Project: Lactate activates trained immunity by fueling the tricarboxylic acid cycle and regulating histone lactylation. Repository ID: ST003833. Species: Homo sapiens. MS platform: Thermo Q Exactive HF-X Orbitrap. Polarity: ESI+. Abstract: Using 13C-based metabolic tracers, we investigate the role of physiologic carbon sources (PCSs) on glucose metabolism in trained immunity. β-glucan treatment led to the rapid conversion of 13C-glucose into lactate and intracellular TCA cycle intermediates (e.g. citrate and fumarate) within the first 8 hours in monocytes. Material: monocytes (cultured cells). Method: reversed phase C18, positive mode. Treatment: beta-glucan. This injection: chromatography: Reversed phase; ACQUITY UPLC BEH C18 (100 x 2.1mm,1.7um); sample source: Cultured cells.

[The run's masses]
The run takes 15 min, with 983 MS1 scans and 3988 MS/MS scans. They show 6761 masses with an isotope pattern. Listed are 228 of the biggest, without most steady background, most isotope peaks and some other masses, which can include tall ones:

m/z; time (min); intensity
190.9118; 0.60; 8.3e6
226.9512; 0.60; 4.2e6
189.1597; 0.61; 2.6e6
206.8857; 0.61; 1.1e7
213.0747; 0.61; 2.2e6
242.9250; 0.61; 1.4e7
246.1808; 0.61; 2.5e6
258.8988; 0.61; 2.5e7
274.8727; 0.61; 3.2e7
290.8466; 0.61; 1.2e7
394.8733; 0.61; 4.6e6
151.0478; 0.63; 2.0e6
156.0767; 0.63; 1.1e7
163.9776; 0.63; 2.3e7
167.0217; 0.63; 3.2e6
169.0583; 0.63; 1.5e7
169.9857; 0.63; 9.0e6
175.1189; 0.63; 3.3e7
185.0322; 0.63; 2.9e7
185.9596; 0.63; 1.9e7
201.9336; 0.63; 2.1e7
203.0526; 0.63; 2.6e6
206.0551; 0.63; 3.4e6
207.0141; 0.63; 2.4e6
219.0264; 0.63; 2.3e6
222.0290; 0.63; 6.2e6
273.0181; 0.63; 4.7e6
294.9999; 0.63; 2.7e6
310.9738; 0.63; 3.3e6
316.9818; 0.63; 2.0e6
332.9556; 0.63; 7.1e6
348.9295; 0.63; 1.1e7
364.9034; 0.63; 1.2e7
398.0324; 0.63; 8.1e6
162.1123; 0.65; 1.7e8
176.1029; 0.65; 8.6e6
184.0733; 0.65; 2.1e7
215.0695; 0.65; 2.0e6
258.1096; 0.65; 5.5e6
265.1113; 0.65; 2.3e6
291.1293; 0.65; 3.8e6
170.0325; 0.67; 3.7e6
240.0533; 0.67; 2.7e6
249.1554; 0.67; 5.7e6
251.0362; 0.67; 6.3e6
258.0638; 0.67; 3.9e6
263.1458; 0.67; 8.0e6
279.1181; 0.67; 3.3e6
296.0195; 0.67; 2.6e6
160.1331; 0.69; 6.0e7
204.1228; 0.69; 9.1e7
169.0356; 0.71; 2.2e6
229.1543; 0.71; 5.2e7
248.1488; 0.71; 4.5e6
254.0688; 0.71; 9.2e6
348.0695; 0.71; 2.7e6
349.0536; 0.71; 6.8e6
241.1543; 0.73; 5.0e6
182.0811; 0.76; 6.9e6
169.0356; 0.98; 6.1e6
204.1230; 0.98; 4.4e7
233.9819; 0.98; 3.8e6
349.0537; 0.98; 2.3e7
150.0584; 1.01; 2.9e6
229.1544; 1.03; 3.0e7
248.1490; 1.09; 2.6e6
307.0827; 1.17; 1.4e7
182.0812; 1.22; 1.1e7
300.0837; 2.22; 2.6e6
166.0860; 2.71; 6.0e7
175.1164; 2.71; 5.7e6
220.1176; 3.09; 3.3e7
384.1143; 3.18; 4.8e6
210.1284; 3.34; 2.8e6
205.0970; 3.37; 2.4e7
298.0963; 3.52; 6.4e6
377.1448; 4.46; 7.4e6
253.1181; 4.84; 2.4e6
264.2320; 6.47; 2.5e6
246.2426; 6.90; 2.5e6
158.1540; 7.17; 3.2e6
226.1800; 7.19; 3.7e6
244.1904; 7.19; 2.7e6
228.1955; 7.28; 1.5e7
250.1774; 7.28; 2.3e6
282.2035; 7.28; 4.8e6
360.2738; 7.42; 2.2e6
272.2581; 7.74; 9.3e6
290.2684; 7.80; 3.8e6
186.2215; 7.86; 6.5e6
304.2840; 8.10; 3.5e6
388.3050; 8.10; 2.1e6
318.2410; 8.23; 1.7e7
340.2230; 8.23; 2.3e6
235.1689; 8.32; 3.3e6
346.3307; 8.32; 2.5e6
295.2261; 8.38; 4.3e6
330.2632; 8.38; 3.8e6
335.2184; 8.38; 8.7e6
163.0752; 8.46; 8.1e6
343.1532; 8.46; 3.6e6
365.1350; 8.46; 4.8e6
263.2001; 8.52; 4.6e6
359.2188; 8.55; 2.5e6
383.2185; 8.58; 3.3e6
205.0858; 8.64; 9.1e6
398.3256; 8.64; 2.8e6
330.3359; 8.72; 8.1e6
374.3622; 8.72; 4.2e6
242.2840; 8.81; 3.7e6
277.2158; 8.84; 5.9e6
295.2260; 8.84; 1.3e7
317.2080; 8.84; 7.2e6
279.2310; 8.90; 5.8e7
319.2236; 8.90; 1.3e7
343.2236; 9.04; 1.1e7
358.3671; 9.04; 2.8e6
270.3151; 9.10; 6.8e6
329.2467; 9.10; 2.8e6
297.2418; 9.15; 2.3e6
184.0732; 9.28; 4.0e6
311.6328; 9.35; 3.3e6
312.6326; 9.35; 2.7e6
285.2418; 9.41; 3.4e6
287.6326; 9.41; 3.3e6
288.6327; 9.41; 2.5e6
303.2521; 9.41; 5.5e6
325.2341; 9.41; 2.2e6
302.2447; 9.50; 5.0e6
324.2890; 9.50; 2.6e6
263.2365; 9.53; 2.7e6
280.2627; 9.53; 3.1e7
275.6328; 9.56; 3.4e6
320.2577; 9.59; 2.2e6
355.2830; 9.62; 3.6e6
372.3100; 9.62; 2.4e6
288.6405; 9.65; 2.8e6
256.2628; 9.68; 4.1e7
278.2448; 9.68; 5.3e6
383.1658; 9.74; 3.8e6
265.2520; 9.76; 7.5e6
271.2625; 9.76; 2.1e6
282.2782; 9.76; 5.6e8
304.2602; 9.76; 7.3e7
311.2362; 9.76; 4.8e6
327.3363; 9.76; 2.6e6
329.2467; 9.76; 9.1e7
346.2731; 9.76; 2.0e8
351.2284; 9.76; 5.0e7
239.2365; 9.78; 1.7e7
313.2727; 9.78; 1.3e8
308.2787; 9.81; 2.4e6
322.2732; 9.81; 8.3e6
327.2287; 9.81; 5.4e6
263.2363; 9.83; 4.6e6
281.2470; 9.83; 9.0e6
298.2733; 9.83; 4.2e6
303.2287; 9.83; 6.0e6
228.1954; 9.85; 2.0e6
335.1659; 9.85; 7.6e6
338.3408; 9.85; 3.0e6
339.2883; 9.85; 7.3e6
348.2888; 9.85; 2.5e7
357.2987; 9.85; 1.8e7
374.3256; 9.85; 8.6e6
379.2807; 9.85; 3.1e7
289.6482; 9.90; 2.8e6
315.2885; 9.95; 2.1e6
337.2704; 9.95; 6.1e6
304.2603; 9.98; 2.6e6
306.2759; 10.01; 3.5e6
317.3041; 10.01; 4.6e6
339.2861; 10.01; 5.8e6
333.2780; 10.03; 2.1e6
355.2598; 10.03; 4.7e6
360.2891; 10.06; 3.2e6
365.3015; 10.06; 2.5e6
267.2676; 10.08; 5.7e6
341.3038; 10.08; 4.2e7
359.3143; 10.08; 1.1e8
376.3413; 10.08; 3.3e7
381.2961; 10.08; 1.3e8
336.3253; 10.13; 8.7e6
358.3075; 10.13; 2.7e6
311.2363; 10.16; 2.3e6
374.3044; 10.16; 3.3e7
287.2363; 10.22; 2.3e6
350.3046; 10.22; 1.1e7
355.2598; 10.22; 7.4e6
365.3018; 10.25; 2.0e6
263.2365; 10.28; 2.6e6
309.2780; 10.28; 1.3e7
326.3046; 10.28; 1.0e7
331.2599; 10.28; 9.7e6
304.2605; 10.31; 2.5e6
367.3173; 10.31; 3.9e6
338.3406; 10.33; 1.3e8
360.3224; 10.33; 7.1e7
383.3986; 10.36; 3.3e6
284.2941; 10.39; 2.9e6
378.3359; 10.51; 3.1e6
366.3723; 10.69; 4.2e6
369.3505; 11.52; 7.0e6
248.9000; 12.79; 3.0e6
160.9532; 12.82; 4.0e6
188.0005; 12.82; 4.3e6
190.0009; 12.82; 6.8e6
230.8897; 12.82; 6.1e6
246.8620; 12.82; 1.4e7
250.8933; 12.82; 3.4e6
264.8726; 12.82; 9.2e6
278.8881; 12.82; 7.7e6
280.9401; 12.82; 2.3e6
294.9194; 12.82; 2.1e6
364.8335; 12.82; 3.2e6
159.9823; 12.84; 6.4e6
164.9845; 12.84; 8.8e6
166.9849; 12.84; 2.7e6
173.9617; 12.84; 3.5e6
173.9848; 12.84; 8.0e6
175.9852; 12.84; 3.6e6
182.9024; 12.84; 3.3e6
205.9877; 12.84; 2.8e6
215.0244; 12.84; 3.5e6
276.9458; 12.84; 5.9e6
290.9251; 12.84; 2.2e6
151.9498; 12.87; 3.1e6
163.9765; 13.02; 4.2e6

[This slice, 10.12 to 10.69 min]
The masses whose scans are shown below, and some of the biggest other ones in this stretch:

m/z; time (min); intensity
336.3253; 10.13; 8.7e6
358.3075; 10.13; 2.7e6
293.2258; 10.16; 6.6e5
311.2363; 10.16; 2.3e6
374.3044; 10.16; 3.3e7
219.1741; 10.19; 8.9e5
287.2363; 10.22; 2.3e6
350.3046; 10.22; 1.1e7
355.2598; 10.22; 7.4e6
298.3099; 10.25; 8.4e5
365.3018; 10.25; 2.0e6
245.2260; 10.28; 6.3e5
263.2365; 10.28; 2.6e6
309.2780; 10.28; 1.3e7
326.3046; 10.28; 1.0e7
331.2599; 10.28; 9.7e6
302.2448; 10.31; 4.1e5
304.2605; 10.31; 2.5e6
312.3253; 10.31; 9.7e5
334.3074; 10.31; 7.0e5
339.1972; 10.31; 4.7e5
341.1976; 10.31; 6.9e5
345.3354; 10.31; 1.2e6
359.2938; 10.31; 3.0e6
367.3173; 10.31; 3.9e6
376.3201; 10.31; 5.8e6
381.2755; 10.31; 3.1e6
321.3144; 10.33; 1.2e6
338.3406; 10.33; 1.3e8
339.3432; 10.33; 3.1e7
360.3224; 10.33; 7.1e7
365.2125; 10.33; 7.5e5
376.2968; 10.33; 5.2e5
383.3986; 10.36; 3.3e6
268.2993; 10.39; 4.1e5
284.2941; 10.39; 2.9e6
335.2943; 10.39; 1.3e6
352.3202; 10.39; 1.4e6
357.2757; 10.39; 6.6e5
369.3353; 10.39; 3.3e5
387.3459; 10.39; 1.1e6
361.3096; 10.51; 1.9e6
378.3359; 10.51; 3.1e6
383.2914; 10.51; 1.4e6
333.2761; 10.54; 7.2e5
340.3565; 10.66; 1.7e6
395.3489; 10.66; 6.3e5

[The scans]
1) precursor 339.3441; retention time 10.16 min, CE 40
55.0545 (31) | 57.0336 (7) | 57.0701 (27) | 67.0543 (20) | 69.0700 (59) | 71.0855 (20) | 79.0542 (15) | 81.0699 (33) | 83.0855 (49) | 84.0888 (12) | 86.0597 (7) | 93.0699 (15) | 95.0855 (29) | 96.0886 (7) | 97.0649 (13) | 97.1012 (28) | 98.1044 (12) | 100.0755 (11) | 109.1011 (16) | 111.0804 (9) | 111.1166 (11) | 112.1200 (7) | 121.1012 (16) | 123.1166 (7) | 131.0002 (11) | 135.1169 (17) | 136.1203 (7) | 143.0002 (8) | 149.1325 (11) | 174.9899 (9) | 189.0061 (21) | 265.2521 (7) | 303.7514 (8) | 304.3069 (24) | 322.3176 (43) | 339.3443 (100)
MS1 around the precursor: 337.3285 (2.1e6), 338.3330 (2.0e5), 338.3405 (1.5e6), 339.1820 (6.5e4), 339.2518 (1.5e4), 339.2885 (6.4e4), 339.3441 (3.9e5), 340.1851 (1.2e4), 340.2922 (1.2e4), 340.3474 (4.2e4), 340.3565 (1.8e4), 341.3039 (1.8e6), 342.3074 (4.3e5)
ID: Precursor loses NH3 to 322.3176, H2O + NH3 to 304.3069. Low-mass fragments fit 95.0855 C7H11+, 83.0855 C6H11+, 81.0699 C6H9+, 69.0700 C5H9+, 55.0545 C4H7+.

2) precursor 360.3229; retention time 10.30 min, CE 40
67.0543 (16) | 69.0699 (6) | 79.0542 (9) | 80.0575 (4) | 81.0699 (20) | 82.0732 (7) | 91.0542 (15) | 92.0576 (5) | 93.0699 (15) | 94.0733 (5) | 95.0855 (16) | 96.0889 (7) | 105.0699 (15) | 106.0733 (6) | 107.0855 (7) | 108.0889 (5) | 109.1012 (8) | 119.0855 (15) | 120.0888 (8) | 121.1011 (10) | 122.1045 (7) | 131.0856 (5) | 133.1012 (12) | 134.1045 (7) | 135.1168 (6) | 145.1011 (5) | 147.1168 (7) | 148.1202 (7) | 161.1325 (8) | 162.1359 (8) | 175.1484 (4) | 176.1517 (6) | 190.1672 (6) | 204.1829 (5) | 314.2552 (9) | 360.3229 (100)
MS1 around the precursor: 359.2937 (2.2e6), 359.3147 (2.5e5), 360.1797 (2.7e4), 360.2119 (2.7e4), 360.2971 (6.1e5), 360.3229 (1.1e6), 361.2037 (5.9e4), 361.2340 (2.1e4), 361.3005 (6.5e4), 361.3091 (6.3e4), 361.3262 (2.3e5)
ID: Low-mass fragments fit 95.0855 C7H11+, 93.0699 C7H9+, 91.0542 C7H7+, 81.0699 C6H9+, 67.0543 C5H7+. Often a marker: 91.0542 (benzyl or tropylium); isomers are possible.

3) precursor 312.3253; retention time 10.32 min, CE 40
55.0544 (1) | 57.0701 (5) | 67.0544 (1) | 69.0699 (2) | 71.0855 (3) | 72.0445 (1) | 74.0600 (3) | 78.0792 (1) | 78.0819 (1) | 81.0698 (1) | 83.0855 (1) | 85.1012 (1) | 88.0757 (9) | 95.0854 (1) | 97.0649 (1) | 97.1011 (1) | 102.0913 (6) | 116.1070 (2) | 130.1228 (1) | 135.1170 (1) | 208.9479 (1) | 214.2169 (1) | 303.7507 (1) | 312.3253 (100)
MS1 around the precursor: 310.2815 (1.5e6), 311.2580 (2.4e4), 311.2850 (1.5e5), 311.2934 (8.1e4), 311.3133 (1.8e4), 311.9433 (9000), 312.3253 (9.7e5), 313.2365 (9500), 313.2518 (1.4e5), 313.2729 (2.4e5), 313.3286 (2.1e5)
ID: [M+H]+ of C20H41NO; a weak lead is Icosanamide, CCCCCCCCCCCCCCCCCCCC(N)=O or something close to it.
Possible structures for C20H41NO [M+H]+ (probability):
- Icosanamide, CCCCCCCCCCCCCCCCCCCC(N)=O: 0.35
- something else: 0.65

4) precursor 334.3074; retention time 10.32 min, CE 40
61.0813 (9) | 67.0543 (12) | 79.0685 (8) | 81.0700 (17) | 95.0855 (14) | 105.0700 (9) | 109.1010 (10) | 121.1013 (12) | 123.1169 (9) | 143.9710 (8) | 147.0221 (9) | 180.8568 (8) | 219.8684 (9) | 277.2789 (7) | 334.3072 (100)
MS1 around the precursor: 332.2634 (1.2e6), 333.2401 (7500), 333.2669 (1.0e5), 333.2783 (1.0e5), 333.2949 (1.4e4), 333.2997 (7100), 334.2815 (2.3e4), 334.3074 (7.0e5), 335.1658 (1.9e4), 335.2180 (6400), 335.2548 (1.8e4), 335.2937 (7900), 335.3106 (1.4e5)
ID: Appears at about the same time as scan 3, and together they fit one molecule, C20H41NO, as [M+H]+ there and [M+Na]+ here. [M+Na]+ of C20H41NO; a weak lead is Icosanamide, CCCCCCCCCCCCCCCCCCCC(N)=O or something close to it. Likely class: Fatty Acyls. This ion alone may not settle the call.

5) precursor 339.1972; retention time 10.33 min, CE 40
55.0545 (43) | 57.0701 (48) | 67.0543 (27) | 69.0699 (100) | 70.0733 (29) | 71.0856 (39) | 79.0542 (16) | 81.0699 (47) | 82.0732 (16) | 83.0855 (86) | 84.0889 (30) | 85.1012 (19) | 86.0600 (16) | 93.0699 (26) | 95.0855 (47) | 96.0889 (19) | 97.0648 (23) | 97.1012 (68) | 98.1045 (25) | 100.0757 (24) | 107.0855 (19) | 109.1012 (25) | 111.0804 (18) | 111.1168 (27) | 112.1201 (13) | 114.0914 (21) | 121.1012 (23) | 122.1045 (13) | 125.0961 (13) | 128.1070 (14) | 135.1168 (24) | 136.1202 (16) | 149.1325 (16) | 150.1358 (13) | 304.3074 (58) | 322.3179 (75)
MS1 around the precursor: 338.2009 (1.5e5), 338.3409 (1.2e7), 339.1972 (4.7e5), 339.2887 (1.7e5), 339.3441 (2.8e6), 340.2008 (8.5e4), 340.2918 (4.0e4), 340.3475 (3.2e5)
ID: Low-mass fragments fit 97.1012 C7H13+, 95.0855 C7H11+, 83.0855 C6H11+, 69.0699 C5H9+, 57.0701 C4H9+. The spectrum may be mixed.

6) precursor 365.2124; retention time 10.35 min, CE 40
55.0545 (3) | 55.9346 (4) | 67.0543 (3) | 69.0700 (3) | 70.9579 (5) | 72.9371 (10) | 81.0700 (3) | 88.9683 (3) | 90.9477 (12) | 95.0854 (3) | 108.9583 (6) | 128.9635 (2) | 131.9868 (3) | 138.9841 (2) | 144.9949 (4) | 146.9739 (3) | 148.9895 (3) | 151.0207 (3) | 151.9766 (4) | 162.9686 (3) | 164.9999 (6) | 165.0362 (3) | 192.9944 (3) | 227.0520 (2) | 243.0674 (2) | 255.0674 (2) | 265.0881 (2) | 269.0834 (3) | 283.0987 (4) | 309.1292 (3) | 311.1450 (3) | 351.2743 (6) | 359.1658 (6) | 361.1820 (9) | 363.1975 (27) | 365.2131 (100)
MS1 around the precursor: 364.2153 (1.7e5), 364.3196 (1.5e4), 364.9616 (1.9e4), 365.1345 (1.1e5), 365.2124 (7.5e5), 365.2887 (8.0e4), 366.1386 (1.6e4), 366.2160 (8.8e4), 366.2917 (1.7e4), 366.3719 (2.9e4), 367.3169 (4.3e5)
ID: Low-mass fragments fit 95.0854 C7H11+, 81.0700 C6H9+, 69.0700 C5H9+, 67.0543 C5H7+, 55.0545 C4H7+.

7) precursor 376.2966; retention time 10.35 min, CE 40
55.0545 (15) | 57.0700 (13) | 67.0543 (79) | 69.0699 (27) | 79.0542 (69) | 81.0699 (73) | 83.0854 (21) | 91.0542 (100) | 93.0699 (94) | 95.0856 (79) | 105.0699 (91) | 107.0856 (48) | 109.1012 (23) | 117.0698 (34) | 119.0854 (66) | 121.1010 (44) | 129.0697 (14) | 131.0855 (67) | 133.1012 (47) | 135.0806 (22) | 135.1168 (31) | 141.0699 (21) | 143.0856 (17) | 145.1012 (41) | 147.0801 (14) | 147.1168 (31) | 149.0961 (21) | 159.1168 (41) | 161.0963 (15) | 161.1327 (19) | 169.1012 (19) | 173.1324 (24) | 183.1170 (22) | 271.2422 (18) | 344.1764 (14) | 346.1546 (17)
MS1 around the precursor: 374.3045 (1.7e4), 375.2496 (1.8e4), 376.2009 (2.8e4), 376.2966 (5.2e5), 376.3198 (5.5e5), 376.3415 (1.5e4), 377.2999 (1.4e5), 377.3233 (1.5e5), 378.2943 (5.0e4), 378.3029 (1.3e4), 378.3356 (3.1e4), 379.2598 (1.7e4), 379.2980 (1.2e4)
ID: Low-mass fragments fit 105.0699 C8H9+, 95.0856 C7H11+, 93.0699 C7H9+, 91.0542 C7H7+, 67.0543 C5H7+. Often a marker: 91.0542 (benzyl or tropylium); isomers are possible. Tentative formulas, best first: C22H38N3O2+, score 0.13. The spectrum may be mixed.

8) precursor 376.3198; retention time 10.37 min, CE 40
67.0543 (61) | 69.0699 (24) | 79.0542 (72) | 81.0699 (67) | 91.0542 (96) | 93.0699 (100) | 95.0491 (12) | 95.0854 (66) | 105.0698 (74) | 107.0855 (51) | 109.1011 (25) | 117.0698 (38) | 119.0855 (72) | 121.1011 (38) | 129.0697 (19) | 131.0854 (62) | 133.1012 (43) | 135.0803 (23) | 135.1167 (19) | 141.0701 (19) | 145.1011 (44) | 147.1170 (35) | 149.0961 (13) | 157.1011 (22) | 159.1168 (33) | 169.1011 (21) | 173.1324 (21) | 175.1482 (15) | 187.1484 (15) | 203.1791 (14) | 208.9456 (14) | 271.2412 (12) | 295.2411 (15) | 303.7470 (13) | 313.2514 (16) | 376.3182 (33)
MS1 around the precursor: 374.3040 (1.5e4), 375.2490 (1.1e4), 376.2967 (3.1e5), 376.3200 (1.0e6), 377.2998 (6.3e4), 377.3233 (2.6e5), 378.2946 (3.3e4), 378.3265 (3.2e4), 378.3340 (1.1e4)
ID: Ion formula probably C24H42NO2+.

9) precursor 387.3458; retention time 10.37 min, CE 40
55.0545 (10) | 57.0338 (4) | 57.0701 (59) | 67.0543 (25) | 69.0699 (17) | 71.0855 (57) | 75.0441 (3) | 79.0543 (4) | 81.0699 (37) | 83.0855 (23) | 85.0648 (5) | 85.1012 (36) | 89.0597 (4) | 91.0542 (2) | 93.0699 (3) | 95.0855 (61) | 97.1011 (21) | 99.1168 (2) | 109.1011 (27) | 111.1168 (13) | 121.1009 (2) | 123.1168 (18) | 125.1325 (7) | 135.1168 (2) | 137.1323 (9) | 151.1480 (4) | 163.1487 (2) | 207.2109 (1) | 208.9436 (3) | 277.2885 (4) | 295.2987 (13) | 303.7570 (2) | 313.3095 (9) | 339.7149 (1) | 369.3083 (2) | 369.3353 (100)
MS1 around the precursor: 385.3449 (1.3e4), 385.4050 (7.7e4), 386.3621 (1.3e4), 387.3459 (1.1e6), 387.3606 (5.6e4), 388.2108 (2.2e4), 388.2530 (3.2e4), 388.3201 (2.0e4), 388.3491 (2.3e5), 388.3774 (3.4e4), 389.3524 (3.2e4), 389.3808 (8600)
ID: Precursor loses H2O to 369.3353. Tentatively the lipid MG 20:0 (C23H46O4, [M+H]+).

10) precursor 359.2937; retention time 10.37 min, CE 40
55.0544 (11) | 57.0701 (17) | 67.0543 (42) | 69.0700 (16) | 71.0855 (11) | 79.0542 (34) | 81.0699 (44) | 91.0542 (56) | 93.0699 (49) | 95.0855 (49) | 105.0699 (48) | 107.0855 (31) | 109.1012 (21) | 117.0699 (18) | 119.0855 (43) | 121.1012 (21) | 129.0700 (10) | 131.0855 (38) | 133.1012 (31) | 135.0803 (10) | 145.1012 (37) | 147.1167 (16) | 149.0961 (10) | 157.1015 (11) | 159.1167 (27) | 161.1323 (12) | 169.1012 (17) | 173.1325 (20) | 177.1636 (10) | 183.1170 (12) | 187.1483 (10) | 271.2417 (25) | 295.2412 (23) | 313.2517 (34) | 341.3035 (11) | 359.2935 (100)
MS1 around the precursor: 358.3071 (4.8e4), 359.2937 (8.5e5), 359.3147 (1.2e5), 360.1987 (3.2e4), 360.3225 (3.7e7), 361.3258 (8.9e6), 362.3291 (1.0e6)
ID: Appears at about the same time as scan 8, and the two masses fit one molecule, C24H38O2, as [M+NH4]+ there and [M+H]+ here. The ion is then C24H39O2+.

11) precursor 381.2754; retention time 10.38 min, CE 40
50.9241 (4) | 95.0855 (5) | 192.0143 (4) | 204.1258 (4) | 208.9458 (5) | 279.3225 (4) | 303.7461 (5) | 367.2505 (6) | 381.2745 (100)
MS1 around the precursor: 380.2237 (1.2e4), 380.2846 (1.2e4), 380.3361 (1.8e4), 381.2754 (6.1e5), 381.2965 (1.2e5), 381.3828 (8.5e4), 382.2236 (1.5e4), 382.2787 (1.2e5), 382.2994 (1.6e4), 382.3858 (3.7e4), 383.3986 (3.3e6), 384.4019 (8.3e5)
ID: Appears at about the same time as scan 10, and together they fit one molecule, C24H38O2, as [M+H]+ there and [M+Na]+ here. That would make the ion C24H38NaO2+.

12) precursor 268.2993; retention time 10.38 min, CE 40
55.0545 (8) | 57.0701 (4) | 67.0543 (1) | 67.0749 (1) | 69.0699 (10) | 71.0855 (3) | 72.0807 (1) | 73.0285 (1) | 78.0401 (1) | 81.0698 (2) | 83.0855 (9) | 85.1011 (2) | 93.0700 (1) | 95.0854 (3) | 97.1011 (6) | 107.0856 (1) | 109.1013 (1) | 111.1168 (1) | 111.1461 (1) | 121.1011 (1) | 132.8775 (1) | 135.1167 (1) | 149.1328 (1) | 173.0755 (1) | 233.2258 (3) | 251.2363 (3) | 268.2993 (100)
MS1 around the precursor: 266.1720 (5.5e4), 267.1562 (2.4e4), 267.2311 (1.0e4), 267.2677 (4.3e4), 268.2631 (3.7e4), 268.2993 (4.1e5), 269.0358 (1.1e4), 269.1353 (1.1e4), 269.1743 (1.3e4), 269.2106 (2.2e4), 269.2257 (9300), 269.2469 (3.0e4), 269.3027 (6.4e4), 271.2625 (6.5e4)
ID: Likely formula C18H37N ([M+H]+, ion C18H38N+).
Possible structures for C18H37N [M+H]+ (probability):
- 2-dodecyl-6-methylpiperidine, CCCCCCCCCCCCC1CCCC(C)N1: 0.44
- Oleylamine, CCCCCCCCC=CCCCCCCCCN: 0.21
- something else: 0.35

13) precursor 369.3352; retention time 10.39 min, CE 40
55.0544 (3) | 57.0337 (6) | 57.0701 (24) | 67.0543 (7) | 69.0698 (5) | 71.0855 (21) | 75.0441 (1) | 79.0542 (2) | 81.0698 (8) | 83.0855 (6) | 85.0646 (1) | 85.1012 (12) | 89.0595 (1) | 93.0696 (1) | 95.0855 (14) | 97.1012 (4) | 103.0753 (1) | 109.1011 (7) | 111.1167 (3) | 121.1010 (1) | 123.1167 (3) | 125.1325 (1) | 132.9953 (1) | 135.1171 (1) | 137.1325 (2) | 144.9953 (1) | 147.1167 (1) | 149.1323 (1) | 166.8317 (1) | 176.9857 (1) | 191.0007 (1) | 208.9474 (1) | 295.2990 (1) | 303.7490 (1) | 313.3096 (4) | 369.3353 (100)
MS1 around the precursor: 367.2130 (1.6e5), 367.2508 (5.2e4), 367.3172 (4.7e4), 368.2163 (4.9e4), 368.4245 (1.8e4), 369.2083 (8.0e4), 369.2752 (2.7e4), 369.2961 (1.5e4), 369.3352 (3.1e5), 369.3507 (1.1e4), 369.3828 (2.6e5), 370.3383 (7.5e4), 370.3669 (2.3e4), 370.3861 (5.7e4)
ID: Appears at about the same time as scan 9, and the two masses fit one molecule, C23H46O4, as [M+H]+ there and [M+H-H2O]+ here. Probably MG 20:0, C23H46O4, as [M+H-H2O]+. The spectrum may be mixed.

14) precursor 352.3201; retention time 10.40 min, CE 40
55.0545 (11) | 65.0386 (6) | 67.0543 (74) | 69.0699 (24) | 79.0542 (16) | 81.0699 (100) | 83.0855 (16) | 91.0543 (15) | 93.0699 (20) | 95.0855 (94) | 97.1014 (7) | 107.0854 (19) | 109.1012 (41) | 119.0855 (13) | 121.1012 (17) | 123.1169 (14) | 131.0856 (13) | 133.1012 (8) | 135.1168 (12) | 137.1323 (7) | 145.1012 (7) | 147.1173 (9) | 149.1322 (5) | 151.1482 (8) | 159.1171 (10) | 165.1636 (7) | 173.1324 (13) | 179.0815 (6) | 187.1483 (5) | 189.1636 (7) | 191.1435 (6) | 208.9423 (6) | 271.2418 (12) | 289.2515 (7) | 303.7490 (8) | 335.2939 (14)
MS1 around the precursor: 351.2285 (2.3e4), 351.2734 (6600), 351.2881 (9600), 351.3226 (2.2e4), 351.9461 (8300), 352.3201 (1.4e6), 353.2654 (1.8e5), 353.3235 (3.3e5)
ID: Precursor loses NH3 to 335.2939. Likely formula C22H38O2 ([M+NH4]+, ion C22H42NO2+). Likely class: Fatty Acyls.

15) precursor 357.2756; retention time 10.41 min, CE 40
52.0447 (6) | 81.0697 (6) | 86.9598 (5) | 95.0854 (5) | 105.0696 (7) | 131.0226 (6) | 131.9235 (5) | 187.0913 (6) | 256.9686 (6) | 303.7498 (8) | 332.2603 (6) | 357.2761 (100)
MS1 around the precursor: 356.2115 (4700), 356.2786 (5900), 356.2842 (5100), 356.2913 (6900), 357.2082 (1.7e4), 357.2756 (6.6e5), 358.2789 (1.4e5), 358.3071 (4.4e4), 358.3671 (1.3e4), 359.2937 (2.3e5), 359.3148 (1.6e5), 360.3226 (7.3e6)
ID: Appears at about the same time as scan 14, and the two masses fit one molecule, C22H38O2, as [M+NH4]+ there and [M+Na]+ here. So this ion is probably C22H38NaO2+.

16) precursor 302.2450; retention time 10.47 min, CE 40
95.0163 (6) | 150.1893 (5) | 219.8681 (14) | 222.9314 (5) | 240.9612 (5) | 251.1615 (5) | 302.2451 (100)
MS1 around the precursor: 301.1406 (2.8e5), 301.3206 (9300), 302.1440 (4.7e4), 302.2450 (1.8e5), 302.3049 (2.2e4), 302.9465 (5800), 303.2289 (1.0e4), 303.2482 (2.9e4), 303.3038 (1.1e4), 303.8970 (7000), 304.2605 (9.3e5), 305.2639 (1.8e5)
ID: Composition C18H33NNaO+; not identified further. This ion alone may not settle the call.

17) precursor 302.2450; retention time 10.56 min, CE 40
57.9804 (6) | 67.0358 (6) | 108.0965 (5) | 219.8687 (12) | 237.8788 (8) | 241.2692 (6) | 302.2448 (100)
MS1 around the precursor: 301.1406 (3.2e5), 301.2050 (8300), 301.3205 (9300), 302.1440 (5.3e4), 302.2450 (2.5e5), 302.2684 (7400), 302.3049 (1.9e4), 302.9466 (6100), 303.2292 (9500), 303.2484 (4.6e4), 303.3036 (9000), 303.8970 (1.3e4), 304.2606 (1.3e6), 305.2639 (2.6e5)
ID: Composition C18H33NNaO+; not identified further. This ion alone may not settle the call.

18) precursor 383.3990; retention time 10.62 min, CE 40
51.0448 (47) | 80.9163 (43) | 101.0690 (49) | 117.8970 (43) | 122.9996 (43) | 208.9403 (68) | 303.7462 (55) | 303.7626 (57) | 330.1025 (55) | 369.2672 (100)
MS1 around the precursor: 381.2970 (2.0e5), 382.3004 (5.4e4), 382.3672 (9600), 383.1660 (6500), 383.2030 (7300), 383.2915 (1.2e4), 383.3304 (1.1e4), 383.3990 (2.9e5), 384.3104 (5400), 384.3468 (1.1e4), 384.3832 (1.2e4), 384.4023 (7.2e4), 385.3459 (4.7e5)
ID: Composition C24H51N2O+; not identified further. This ion alone may not settle the call. Much of the strong signal is not assigned to this ion.

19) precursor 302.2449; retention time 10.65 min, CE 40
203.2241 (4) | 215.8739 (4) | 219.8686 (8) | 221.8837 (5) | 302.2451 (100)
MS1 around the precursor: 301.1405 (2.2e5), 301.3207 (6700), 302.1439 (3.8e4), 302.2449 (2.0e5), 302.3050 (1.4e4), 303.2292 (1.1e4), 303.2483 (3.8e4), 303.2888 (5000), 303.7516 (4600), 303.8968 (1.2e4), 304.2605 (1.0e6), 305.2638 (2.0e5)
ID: Composition C18H33NNaO+; not identified further. This ion alone may not settle the call.

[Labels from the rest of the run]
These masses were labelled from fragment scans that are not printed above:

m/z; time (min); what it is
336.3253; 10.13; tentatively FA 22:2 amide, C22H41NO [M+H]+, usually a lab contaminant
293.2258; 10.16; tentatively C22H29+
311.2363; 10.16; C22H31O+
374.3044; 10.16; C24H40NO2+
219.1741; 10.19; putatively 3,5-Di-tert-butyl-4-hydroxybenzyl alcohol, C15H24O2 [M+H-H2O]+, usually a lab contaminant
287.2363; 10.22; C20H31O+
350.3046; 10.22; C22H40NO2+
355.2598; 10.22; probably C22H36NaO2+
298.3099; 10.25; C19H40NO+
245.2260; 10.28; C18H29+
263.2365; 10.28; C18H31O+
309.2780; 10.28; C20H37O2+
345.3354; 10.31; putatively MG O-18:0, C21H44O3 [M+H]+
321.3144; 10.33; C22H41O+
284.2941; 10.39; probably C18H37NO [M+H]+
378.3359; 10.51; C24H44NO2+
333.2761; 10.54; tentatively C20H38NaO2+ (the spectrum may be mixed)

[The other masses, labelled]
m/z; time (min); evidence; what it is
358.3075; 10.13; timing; probably [M+Na]+ of the molecule that gives 336.3253 (tentatively FA 22:2 amide), usually a lab contaminant
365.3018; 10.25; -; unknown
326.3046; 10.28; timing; probably [M+NH4]+ of the molecule that gives 309.2780 (C20H36O2)
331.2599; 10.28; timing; probably [M+Na]+ of the molecule that gives 309.2780 (C20H36O2)
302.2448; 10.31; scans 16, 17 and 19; probably C18H33NNaO+
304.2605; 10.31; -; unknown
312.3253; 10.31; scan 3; tentatively Icosanamide or an isomer, C20H41NO [M+H]+
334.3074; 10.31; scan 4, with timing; probably [M+Na]+ of the molecule that gives 312.3253 (tentatively Icosanamide or an isomer)
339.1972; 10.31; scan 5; unknown
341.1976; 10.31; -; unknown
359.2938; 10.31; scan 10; probably C24H38O2 [M+H]+
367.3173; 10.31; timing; probably [M+Na]+ of the molecule that gives 345.3354 (putatively MG O-18:0)
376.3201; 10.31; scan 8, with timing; probably [M+NH4]+ of the molecule that gives 359.2938 (C24H38O2)
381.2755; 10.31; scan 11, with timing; probably [M+Na]+ of the molecule that gives 359.2938 (C24H38O2)
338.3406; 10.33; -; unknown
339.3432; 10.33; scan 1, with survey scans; probably an isotope peak of 338.3406
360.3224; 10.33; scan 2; unknown
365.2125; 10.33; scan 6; unknown
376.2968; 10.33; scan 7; unknown
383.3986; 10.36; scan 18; probably C24H51N2O+ (the spectrum may be mixed)
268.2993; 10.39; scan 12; probably C18H37N [M+H]+
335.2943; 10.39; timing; probably [M+H]+ of the molecule that gives 352.3202 (C22H38O2)
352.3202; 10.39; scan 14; probably C22H38O2 [M+NH4]+
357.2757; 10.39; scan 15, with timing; probably [M+Na]+ of the molecule that gives 352.3202 (C22H38O2)
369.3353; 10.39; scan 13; likely MG 20:0, C23H46O4 [M+H-H2O]+ (the spectrum may be mixed)
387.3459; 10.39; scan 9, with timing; probably [M+H]+ of the molecule that gives 369.3353 (likely MG 20:0)
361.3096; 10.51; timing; probably [M+H]+ of the molecule that gives 378.3359 (C24H40O2)
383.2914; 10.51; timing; probably [M+Na]+ of the molecule that gives 378.3359 (C24H40O2)
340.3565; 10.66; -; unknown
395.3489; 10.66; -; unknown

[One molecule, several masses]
- At 10.13 min, 2 masses probably come from one molecule, tentatively FA 22:2 amide (C22H41NO), usually a lab contaminant: 336.3253 [M+H]+ and 358.3075 [M+Na]+.
- At 10.28 min, 3 masses probably come from one molecule, C20H36O2: 309.2780 [M+H]+, 331.2599 [M+Na]+ and 326.3046 [M+NH4]+.
- At 10.31 min, 2 masses probably come from one molecule, putatively MG O-18:0 (C21H44O3): 345.3354 [M+H]+ and 367.3173 [M+Na]+.
- At 10.31 min, 2 masses probably come from one molecule, tentatively Icosanamide or an isomer (C20H41NO): 312.3253 [M+H]+ and 334.3074 [M+Na]+.
- At 10.31 min, 3 masses probably come from one molecule, C24H38O2: 359.2938 [M+H]+, 381.2755 [M+Na]+ and 376.3201 [M+NH4]+.
- At 10.39 min, 2 masses probably come from one molecule, likely MG 20:0 (C23H46O4): 369.3353 [M+H-H2O]+ and 387.3459 [M+H]+.
- At 10.39 min, 3 masses probably come from one molecule, C22H38O2: 352.3202 [M+NH4]+, 335.2943 [M+H]+ and 357.2757 [M+Na]+.
- At 10.51 min, 3 masses probably come from one molecule, C24H40O2: 378.3359 [M+NH4]+, 361.3096 [M+H]+ and 383.2914 [M+Na]+.